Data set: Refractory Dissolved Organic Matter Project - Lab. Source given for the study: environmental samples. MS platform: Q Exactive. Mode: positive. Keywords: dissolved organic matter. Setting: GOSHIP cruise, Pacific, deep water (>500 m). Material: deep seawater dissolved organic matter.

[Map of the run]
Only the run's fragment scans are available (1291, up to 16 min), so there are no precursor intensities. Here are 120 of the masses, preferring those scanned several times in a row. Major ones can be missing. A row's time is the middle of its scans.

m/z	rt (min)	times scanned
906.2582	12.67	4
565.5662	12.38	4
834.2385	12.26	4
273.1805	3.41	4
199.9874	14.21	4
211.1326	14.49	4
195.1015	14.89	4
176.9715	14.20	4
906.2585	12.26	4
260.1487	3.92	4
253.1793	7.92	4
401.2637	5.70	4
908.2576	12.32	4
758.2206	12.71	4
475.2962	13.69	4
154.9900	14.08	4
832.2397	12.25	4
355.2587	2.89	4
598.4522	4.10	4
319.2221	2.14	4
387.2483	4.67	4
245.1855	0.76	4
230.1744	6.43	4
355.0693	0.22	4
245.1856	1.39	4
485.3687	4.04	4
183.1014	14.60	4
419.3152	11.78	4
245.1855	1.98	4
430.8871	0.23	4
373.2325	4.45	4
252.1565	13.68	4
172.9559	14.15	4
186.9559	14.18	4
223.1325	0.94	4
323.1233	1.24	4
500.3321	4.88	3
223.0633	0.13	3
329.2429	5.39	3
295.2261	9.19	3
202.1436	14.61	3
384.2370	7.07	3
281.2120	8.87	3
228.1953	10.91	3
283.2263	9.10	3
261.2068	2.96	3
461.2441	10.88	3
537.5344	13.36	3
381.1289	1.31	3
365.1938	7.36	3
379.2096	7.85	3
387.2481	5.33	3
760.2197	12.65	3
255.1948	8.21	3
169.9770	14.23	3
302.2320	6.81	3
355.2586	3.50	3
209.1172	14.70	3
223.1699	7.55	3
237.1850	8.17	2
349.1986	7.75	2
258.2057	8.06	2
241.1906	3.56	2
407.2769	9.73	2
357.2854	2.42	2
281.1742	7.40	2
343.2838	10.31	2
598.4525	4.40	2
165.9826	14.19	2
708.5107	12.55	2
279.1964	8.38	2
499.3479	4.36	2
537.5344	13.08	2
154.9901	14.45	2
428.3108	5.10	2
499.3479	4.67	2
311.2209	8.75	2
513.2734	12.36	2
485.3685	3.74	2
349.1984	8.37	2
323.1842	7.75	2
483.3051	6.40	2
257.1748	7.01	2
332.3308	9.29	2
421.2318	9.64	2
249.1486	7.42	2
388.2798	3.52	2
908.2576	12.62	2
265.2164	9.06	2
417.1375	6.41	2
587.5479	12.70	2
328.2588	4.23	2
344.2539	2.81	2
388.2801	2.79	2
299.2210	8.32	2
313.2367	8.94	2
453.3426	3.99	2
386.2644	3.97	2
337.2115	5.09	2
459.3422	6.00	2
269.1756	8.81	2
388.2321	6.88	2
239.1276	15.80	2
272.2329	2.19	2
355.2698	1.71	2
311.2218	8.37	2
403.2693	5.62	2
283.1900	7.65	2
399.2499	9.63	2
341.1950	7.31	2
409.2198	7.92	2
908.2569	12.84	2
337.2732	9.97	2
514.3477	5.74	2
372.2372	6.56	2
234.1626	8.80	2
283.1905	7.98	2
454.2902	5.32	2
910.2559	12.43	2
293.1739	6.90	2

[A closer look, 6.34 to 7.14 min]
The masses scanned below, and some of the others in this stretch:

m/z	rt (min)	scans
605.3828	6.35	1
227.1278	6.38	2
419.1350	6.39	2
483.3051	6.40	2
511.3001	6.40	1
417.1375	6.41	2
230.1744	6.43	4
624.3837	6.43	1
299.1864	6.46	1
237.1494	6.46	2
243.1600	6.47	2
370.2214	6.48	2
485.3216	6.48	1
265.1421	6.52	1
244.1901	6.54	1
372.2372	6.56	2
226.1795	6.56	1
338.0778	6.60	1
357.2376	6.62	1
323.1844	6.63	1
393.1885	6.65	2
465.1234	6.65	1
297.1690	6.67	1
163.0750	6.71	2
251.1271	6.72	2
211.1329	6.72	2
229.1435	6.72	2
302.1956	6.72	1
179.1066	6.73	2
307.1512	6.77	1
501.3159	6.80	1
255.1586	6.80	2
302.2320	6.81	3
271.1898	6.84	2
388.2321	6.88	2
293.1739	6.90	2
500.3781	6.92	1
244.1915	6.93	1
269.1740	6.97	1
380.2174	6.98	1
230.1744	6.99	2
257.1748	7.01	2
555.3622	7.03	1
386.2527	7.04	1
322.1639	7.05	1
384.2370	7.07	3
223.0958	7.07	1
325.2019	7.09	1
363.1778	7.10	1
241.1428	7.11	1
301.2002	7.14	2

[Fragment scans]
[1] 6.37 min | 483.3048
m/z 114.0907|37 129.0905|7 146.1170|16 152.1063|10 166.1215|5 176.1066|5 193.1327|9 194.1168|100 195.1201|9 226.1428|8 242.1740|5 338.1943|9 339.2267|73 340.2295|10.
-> Ion C25H43N2O7+, likely [M+H]+ of C25H42N2O7; structure open. Confidence 0.85.
Assigned peaks:
- 339.2267: C18H31N2O4+
- 338.1943: C18H28NO5+
- 242.1740: C13H24NO3+
- 226.1428: C12H20NO3+
- 194.1168: C11H16NO2+
- 193.1327: C11H17N2O+
- 176.1066: C11H14NO+
- 166.1215: C10H16NO+
- 152.1063: C9H14NO+
- 146.1170: C7H16NO2+
- 129.0905: C7H13O2+
- 114.0907: C6H12NO+

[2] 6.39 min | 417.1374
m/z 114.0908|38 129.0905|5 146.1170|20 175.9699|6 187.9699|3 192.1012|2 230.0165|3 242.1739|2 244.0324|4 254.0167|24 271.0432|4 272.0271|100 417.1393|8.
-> Best ion formula, uncertain: C18H30BrN2O4+. Confidence 0.61.
Assigned peaks:
- 417.1393: C18H30BrN2O4+ (precursor)
- 272.0271: C11H15BrNO2+
- 254.0167: C11H13BrNO+
- 175.9699: C5H7BrNO+
- 146.1170: C7H16NO2+
- 129.0905: C7H13O2+
- 114.0908: C6H12NO+

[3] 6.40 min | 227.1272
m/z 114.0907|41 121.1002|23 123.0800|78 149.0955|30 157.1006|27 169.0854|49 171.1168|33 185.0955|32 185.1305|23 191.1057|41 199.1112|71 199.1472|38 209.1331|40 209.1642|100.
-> Best ion formula, uncertain: C12H19O4+.

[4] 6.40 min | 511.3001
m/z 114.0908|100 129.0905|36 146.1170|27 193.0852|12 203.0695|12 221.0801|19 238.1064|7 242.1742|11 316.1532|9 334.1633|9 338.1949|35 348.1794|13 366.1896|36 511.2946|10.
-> Best ion formula, uncertain: C26H43N2O8+. Confidence 0.83.
Assigned peaks:
- 511.2946: C26H43N2O8+ (precursor)
- 366.1896: C19H28NO6+
- 348.1794: C19H26NO5+
- 338.1949: C18H28NO5+
- 334.1633: C18H24NO5+
- 242.1742: C13H24NO3+
- 238.1064: C12H16NO4+
- 221.0801: C12H13O4+
- 203.0695: C12H11O3+
- 193.0852: C11H13O3+
- 146.1170: C7H16NO2+
- 129.0905: C7H13O2+
- 114.0908: C6H12NO+

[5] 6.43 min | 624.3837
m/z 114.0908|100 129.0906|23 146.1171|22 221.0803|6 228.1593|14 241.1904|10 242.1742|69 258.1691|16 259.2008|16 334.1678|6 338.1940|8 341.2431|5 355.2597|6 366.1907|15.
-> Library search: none. Candidate ion formulas, none certain: C32H54N3O9+ 0.40. Small ions: 146.1171 C7H16NO2+, 129.0906 C7H13O2+, 114.0908 C6H12NO+.

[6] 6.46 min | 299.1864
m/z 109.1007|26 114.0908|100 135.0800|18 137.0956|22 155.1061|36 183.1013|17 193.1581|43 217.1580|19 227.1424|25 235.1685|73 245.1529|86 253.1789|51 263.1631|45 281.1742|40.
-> The ion is C16H27O5+. Confidence 0.99.
Assigned peaks:
- 281.1742: C16H25O4+
- 263.1631: C16H23O3+
- 253.1789: C15H25O3+
- 245.1529: C16H21O2+
- 235.1685: C15H23O2+
- 227.1424: C16H19O+
- 217.1580: C15H21O+
- 193.1581: C13H21O+
- 183.1013: C10H15O3+
- 155.1061: C9H15O2+
- 137.0956: C9H13O+
- 135.0800: C9H11O+
- 109.1007: C8H13+

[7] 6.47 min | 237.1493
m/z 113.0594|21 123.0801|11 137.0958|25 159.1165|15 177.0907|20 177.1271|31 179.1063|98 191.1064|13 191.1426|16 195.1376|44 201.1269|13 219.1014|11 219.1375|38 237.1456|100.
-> Best ion formula, uncertain: C14H21O3+. Confidence 0.85.
Assigned peaks:
- 237.1456: C14H21O3+ (precursor)
- 219.1375: C14H19O2+
- 201.1269: C14H17O+
- 195.1376: C12H19O2+
- 191.1426: C13H19O+
- 191.1064: C12H15O2+
- 179.1063: C11H15O2+
- 177.1271: C12H17O+
- 177.0907: C11H13O2+
- 159.1165: C12H15+
- 137.0958: C9H13O+
- 123.0801: C8H11O+
- 113.0594: C6H9O2+

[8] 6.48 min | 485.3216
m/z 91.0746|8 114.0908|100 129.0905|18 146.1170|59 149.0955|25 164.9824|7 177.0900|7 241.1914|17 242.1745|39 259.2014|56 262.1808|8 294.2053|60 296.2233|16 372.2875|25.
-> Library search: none. Formula: undetermined. Small ions: 149.0955 C10H13O+, 146.1170 C7H16NO2+, 129.0905 C7H13O2+, 114.0908 C6H12NO+, 91.0746 C4H11O2+.

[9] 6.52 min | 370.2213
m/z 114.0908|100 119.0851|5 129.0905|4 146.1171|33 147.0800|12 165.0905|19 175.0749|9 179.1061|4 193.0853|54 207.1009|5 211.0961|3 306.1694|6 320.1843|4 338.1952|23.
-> Ion C19H32NO6+, likely [M+H]+ of C19H31NO6; structure open. Confidence 0.95.
Assigned peaks:
- 338.1952: C18H28NO5+
- 306.1694: C17H24NO4+
- 207.1009: C12H15O3+
- 193.0853: C11H13O3+
- 179.1061: C11H15O2+
- 175.0749: C11H11O2+
- 165.0905: C10H13O2+
- 147.0800: C10H11O+
- 146.1171: C7H16NO2+
- 119.0851: C9H11+
- 114.0908: C6H12NO+

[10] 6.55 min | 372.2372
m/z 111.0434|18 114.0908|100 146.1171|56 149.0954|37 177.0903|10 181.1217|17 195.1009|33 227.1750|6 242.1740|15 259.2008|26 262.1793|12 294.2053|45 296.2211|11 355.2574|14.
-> Ion C19H34NO6+, likely [M+H]+ of C19H33NO6; structure open. Confidence 0.91. Likely class: Fatty Acyls.
Assigned peaks:
- 296.2211: C17H30NO3+
- 294.2053: C17H28NO3+
- 262.1793: C16H24NO2+
- 242.1740: C13H24NO3+
- 195.1009: C11H15O3+
- 181.1217: C11H17O2+
- 177.0903: C11H13O2+
- 149.0954: C10H13O+
- 146.1171: C7H16NO2+
- 114.0908: C6H12NO+
- 111.0434: C6H7O2+

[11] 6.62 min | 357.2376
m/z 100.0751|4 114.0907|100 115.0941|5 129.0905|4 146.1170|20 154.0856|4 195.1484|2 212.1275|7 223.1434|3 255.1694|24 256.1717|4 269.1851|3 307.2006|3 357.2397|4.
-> Ion C18H33N2O5+, likely [M+H]+ of C18H32N2O5; structure open. Confidence 0.88.
Assigned peaks:
- 357.2397: C18H33N2O5+ (precursor)
- 255.1694: C13H23N2O3+
- 212.1275: C11H18NO3+
- 154.0856: C8H12NO2+
- 146.1170: C7H16NO2+
- 114.0907: C6H12NO+
- 100.0751: C5H10NO+

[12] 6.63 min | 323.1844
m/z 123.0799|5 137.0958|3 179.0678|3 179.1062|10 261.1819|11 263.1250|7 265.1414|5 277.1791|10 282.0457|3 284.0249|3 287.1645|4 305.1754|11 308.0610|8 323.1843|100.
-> Best ion formula, uncertain: C18H27O5+. The call may need more than this one scan. Confidence 0.53.
Assigned peaks:
- 323.1843: C18H27O5+ (precursor)
- 277.1791: C17H25O3+
- 265.1414: C15H21O4+
- 179.1062: C11H15O2+
- 137.0958: C9H13O+
- 123.0799: C8H11O+

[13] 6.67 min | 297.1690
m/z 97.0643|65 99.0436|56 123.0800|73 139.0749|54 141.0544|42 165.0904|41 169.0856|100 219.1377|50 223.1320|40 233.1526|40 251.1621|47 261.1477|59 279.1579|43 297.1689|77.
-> The ion is C16H25O5+. Confidence 0.99.
Assigned peaks:
- 297.1689: C16H25O5+ (precursor)
- 279.1579: C16H23O4+
- 261.1477: C16H21O3+
- 233.1526: C15H21O2+
- 223.1320: C13H19O3+
- 219.1377: C14H19O2+
- 169.0856: C9H13O3+
- 165.0904: C10H13O2+
- 141.0544: C7H9O3+
- 139.0749: C8H11O2+
- 123.0800: C8H11O+
- 99.0436: C5H7O2+
- 97.0643: C6H9O+

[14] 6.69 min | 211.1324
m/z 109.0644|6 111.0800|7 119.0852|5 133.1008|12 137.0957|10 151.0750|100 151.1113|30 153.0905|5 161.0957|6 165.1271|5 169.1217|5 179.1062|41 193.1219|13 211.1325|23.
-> The ion is C12H19O3+. Confidence 1.00.
Assigned peaks:
- 211.1325: C12H19O3+ (precursor)
- 193.1219: C12H17O2+
- 179.1062: C11H15O2+
- 169.1217: C10H17O2+
- 165.1271: C11H17O+
- 161.0957: C11H13O+
- 153.0905: C9H13O2+
- 151.1113: C10H15O+
- 151.0750: C9H11O2+
- 137.0957: C9H13O+
- 133.1008: C10H13+
- 119.0852: C9H11+
- 111.0800: C7H11O+
- 109.0644: C7H9O+

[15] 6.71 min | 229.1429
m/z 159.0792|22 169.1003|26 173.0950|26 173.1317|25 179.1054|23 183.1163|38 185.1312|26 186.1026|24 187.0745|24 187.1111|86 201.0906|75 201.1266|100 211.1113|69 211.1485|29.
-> Best ion formula, uncertain: C12H21O4+. Another ion of the same compound would help confirm this.

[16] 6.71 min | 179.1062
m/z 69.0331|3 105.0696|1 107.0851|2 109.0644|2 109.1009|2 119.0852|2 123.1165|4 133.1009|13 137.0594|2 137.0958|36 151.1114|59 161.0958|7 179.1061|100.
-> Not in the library, but it fragments like Safranal (CC1=C(C=O)C(C)(C)CC=C1) offset by +27.9949 = +CO. So [M+H]+ of C11H14O2. The scaffold is a hypothesis.
Assigned peaks:
- 179.1061: C11H15O2+ (precursor)
- 161.0958: C11H13O+
- 151.1114: C10H15O+
- 137.0958: C9H13O+
- 137.0594: C8H9O2+
- 133.1009: C10H13+
- 123.1165: C9H15+
- 109.1009: C8H13+
- 109.0644: C7H9O+
- 107.0851: C8H11+
- 105.0696: C8H9+

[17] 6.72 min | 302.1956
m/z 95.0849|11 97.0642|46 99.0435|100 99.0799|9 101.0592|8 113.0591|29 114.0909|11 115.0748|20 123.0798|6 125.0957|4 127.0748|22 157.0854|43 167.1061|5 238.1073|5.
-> The ion is C15H28NO5+. Confidence 0.98.
Assigned peaks:
- 167.1061: C10H15O2+
- 157.0854: C8H13O3+
- 127.0748: C7H11O2+
- 125.0957: C8H13O+
- 123.0798: C8H11O+
- 115.0748: C6H11O2+
- 113.0591: C6H9O2+
- 101.0592: C5H9O2+
- 99.0799: C6H11O+
- 99.0435: C5H7O2+
- 97.0642: C6H9O+
- 95.0849: C7H11+

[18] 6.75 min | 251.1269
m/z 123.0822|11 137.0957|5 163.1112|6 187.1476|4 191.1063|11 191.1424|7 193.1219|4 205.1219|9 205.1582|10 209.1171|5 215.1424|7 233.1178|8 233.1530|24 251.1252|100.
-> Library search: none. Formula: undetermined. Mass differences fit C2H2O to 209.1171, CH2O2 to 205.1219, C2H4O2 to 191.1063. Small ions: 163.1112 C11H15O+, 137.0957 C9H13O+.

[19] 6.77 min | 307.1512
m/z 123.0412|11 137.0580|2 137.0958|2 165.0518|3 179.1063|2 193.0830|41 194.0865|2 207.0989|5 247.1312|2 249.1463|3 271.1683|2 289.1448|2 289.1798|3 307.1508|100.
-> Ion C15H24NaO5+, likely [M+Na]+ of C15H24O5; structure open. Confidence 0.97.
Assigned peaks:
- 307.1508: C15H24NaO5+ (precursor)
- 247.1312: C15H19O3+
- 207.0989: C10H16NaO3+
- 193.0830: C9H14NaO3+
- 179.1063: C11H15O2+
- 165.0518: C7H10NaO3+
- 137.0958: C9H13O+
- 123.0412: C5H8NaO2+

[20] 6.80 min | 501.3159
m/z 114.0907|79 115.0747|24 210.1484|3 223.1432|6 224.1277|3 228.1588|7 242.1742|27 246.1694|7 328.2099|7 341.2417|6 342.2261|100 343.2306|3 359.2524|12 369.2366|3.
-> Ion C25H45N2O8+, likely [M+H]+ of C25H44N2O8; structure open. Confidence 0.96.
Assigned peaks:
- 359.2524: C18H35N2O5+
- 342.2261: C18H32NO5+
- 341.2417: C18H33N2O4+
- 328.2099: C17H30NO5+
- 246.1694: C12H24NO4+
- 242.1742: C13H24NO3+
- 228.1588: C12H22NO3+
- 223.1432: C12H19N2O2+
- 115.0747: C6H11O2+
- 114.0907: C6H12NO+

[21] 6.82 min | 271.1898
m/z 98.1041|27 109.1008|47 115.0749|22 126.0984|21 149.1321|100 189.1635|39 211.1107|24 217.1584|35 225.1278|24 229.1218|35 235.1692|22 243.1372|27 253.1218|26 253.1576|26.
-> Ion C15H27O4+, likely [M+H]+ of C15H26O4; structure open. Confidence 0.92.
Assigned peaks:
- 235.1692: C15H23O2+
- 217.1584: C15H21O+
- 189.1635: C14H21+
- 149.1321: C11H17+
- 115.0749: C6H11O2+
- 109.1008: C8H13+

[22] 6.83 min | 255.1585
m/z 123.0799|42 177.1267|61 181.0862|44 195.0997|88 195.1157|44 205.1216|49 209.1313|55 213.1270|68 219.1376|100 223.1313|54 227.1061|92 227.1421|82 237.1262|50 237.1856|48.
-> Ion C14H23O4+, likely [M+H]+ of C14H22O4; structure open. Confidence 0.95.
Assigned peaks:
- 223.1313: C13H19O3+
- 219.1376: C14H19O2+
- 205.1216: C13H17O2+
- 181.0862: C10H13O3+
- 177.1267: C12H17O+
- 123.0799: C8H11O+

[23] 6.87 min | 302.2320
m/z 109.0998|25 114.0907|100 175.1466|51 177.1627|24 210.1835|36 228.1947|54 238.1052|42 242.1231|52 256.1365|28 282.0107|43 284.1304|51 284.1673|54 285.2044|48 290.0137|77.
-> Ion C16H32NO4+, likely [M+H]+ of C16H31NO4; structure open.

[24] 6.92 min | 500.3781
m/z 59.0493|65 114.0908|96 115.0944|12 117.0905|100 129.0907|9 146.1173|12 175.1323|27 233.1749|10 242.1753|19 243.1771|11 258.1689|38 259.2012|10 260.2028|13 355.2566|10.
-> The ion is C24H54NO9+. Confidence 0.96. Likely class: Organooxygen compounds.
Assigned peaks:
- 258.1689: C13H24NO4+
- 175.1323: C9H19O3+
- 129.0907: C7H13O2+
- 117.0905: C6H13O2+
- 59.0493: C3H7O+

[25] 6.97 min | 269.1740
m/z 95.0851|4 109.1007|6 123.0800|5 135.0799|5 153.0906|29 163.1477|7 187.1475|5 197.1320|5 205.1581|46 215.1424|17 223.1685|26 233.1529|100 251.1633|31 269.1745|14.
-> The ion is C15H25O4+. Confidence 1.00.
Assigned peaks:
- 269.1745: C15H25O4+ (precursor)
- 251.1633: C15H23O3+
- 233.1529: C15H21O2+
- 223.1685: C14H23O2+
- 215.1424: C15H19O+
- 205.1581: C14H21O+
- 197.1320: C15H17+
- 187.1475: C14H19+
- 163.1477: C12H19+
- 153.0906: C9H13O2+
- 135.0799: C9H11O+
- 123.0800: C8H11O+
- 109.1007: C8H13+
- 95.0851: C7H11+

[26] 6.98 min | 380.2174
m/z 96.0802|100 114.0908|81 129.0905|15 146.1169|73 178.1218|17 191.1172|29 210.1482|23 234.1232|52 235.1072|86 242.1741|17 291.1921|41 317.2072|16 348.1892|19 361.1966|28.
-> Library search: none. Candidate ion formulas, none certain: C19H30N3O5+ 0.50. Top candidate: [M+H]+ of C19H29N3O5. Assuming C19H30N3O5+: assigned product ions: 348.1892 C18H26N3O4+, 242.1741 C13H24NO3+, 235.1072 C12H15N2O3+, 234.1232 C12H16N3O2+, 210.1482 C12H20NO2+, 191.1172 C11H15N2O+, 178.1218 C11H16NO+, 146.1169 C7H16NO2+, 129.0905 C7H13O2+, 114.0908 C6H12NO+, 96.0802 C6H10N+.

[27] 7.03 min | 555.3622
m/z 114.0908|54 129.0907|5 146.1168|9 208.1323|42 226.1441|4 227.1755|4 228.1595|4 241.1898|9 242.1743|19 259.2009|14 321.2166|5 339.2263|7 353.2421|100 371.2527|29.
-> Best ion formula, uncertain: C29H51N2O8+. Confidence 0.57.
Assigned peaks:
- 371.2527: C19H35N2O5+
- 353.2421: C19H33N2O4+
- 339.2263: C18H31N2O4+
- 321.2166: C18H29N2O3+
- 259.2009: C13H27N2O3+
- 242.1743: C13H24NO3+
- 241.1898: C13H25N2O2+
- 208.1323: C12H18NO2+
- 146.1168: C7H16NO2+
- 129.0907: C7H13O2+
- 114.0908: C6H12NO+

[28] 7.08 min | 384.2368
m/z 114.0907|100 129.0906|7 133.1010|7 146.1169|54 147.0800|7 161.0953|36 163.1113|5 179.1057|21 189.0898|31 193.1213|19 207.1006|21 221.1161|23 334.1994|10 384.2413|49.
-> The ion is C20H34NO6+. Confidence 0.97.
Assigned peaks:
- 334.1994: C19H28NO4+
- 221.1161: C13H17O3+
- 207.1006: C12H15O3+
- 193.1213: C12H17O2+
- 189.0898: C12H13O2+
- 179.1057: C11H15O2+
- 163.1113: C11H15O+
- 161.0953: C11H13O+
- 147.0800: C10H11O+
- 146.1169: C7H16NO2+
- 133.1010: C10H13+
- 129.0906: C7H13O2+
- 114.0907: C6H12NO+

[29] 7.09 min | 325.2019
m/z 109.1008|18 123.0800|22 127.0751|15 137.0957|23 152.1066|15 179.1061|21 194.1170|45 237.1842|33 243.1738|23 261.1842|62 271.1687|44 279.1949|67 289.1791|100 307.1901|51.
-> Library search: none. Formula: undetermined. Mass differences fit H2O to 307.1901, 2 H2O to 289.1791, CH2O2 to 279.1949, 3 H2O to 271.1687. Small ions: 152.1066 C9H14NO+, 137.0957 C9H13O+, 127.0751 C7H11O2+, 123.0800 C8H11O+, 109.1008 C8H13+.

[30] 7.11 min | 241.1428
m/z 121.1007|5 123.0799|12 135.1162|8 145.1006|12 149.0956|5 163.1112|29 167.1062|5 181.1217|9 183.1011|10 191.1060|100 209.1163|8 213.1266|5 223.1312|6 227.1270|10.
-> Ion C13H21O4+, likely [M+H]+ of C13H20O4; structure open. Confidence 0.83.
Assigned peaks:
- 227.1270: C12H19O4+
- 223.1312: C13H19O3+
- 209.1163: C12H17O3+
- 191.1060: C12H15O2+
- 183.1011: C10H15O3+
- 181.1217: C11H17O2+
- 167.1062: C10H15O2+
- 163.1112: C11H15O+
- 149.0956: C10H13O+
- 145.1006: C11H13+
- 135.1162: C10H15+
- 123.0799: C8H11O+
- 121.1007: C9H13+

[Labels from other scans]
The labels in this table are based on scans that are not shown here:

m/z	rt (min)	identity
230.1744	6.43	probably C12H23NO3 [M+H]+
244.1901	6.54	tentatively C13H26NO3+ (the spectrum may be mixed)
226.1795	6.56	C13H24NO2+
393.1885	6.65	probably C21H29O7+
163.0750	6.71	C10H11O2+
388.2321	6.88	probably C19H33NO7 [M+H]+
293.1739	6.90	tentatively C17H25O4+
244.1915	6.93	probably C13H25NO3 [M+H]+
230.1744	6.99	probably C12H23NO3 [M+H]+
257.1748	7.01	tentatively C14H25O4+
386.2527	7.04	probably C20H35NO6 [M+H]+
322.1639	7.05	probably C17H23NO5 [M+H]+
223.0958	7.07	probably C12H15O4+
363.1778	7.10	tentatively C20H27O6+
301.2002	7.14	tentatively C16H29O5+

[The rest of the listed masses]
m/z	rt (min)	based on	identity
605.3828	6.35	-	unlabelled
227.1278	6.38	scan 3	tentatively C12H19O4+
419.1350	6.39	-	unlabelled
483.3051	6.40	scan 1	probably C25H42N2O7 [M+H]+
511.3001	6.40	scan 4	tentatively C26H43N2O8+
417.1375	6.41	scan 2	tentatively C18H30BrN2O4+
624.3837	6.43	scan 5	unlabelled
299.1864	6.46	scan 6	C16H27O5+
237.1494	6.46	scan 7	tentatively C14H21O3+
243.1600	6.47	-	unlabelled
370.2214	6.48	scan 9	probably C19H31NO6 [M+H]+
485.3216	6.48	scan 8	unlabelled
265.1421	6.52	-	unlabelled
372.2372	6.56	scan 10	probably C19H33NO6 [M+H]+
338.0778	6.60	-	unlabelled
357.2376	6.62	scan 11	probably C18H32N2O5 [M+H]+
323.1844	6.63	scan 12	tentatively C18H27O5+
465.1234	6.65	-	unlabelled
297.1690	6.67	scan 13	C16H25O5+
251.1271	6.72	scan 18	unlabelled
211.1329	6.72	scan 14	C12H19O3+
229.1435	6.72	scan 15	tentatively C12H21O4+
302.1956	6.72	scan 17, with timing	probably [M+NH4]+ of the molecule that gives 307.1512 (C15H24O5)
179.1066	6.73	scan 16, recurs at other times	probably C11H14O2 [M+H]+ (perhaps background, or a peak's tail)
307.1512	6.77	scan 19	probably C15H24O5 [M+Na]+
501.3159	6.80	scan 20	probably C25H44N2O8 [M+H]+
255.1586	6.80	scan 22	probably C14H22O4 [M+H]+
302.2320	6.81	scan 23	probably C16H31NO4 [M+H]+
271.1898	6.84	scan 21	probably C15H26O4 [M+H]+
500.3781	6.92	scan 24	C24H54NO9+
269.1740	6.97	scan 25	C15H25O4+
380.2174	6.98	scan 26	unlabelled
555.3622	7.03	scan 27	tentatively C29H51N2O8+
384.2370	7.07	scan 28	C20H34NO6+
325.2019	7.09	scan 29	unlabelled
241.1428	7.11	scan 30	probably C13H20O4 [M+H]+

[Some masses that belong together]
- At 6.77 min, 2 masses probably come from one molecule, C15H24O5: 307.1512 [M+Na]+ and 302.1956 [M+NH4]+.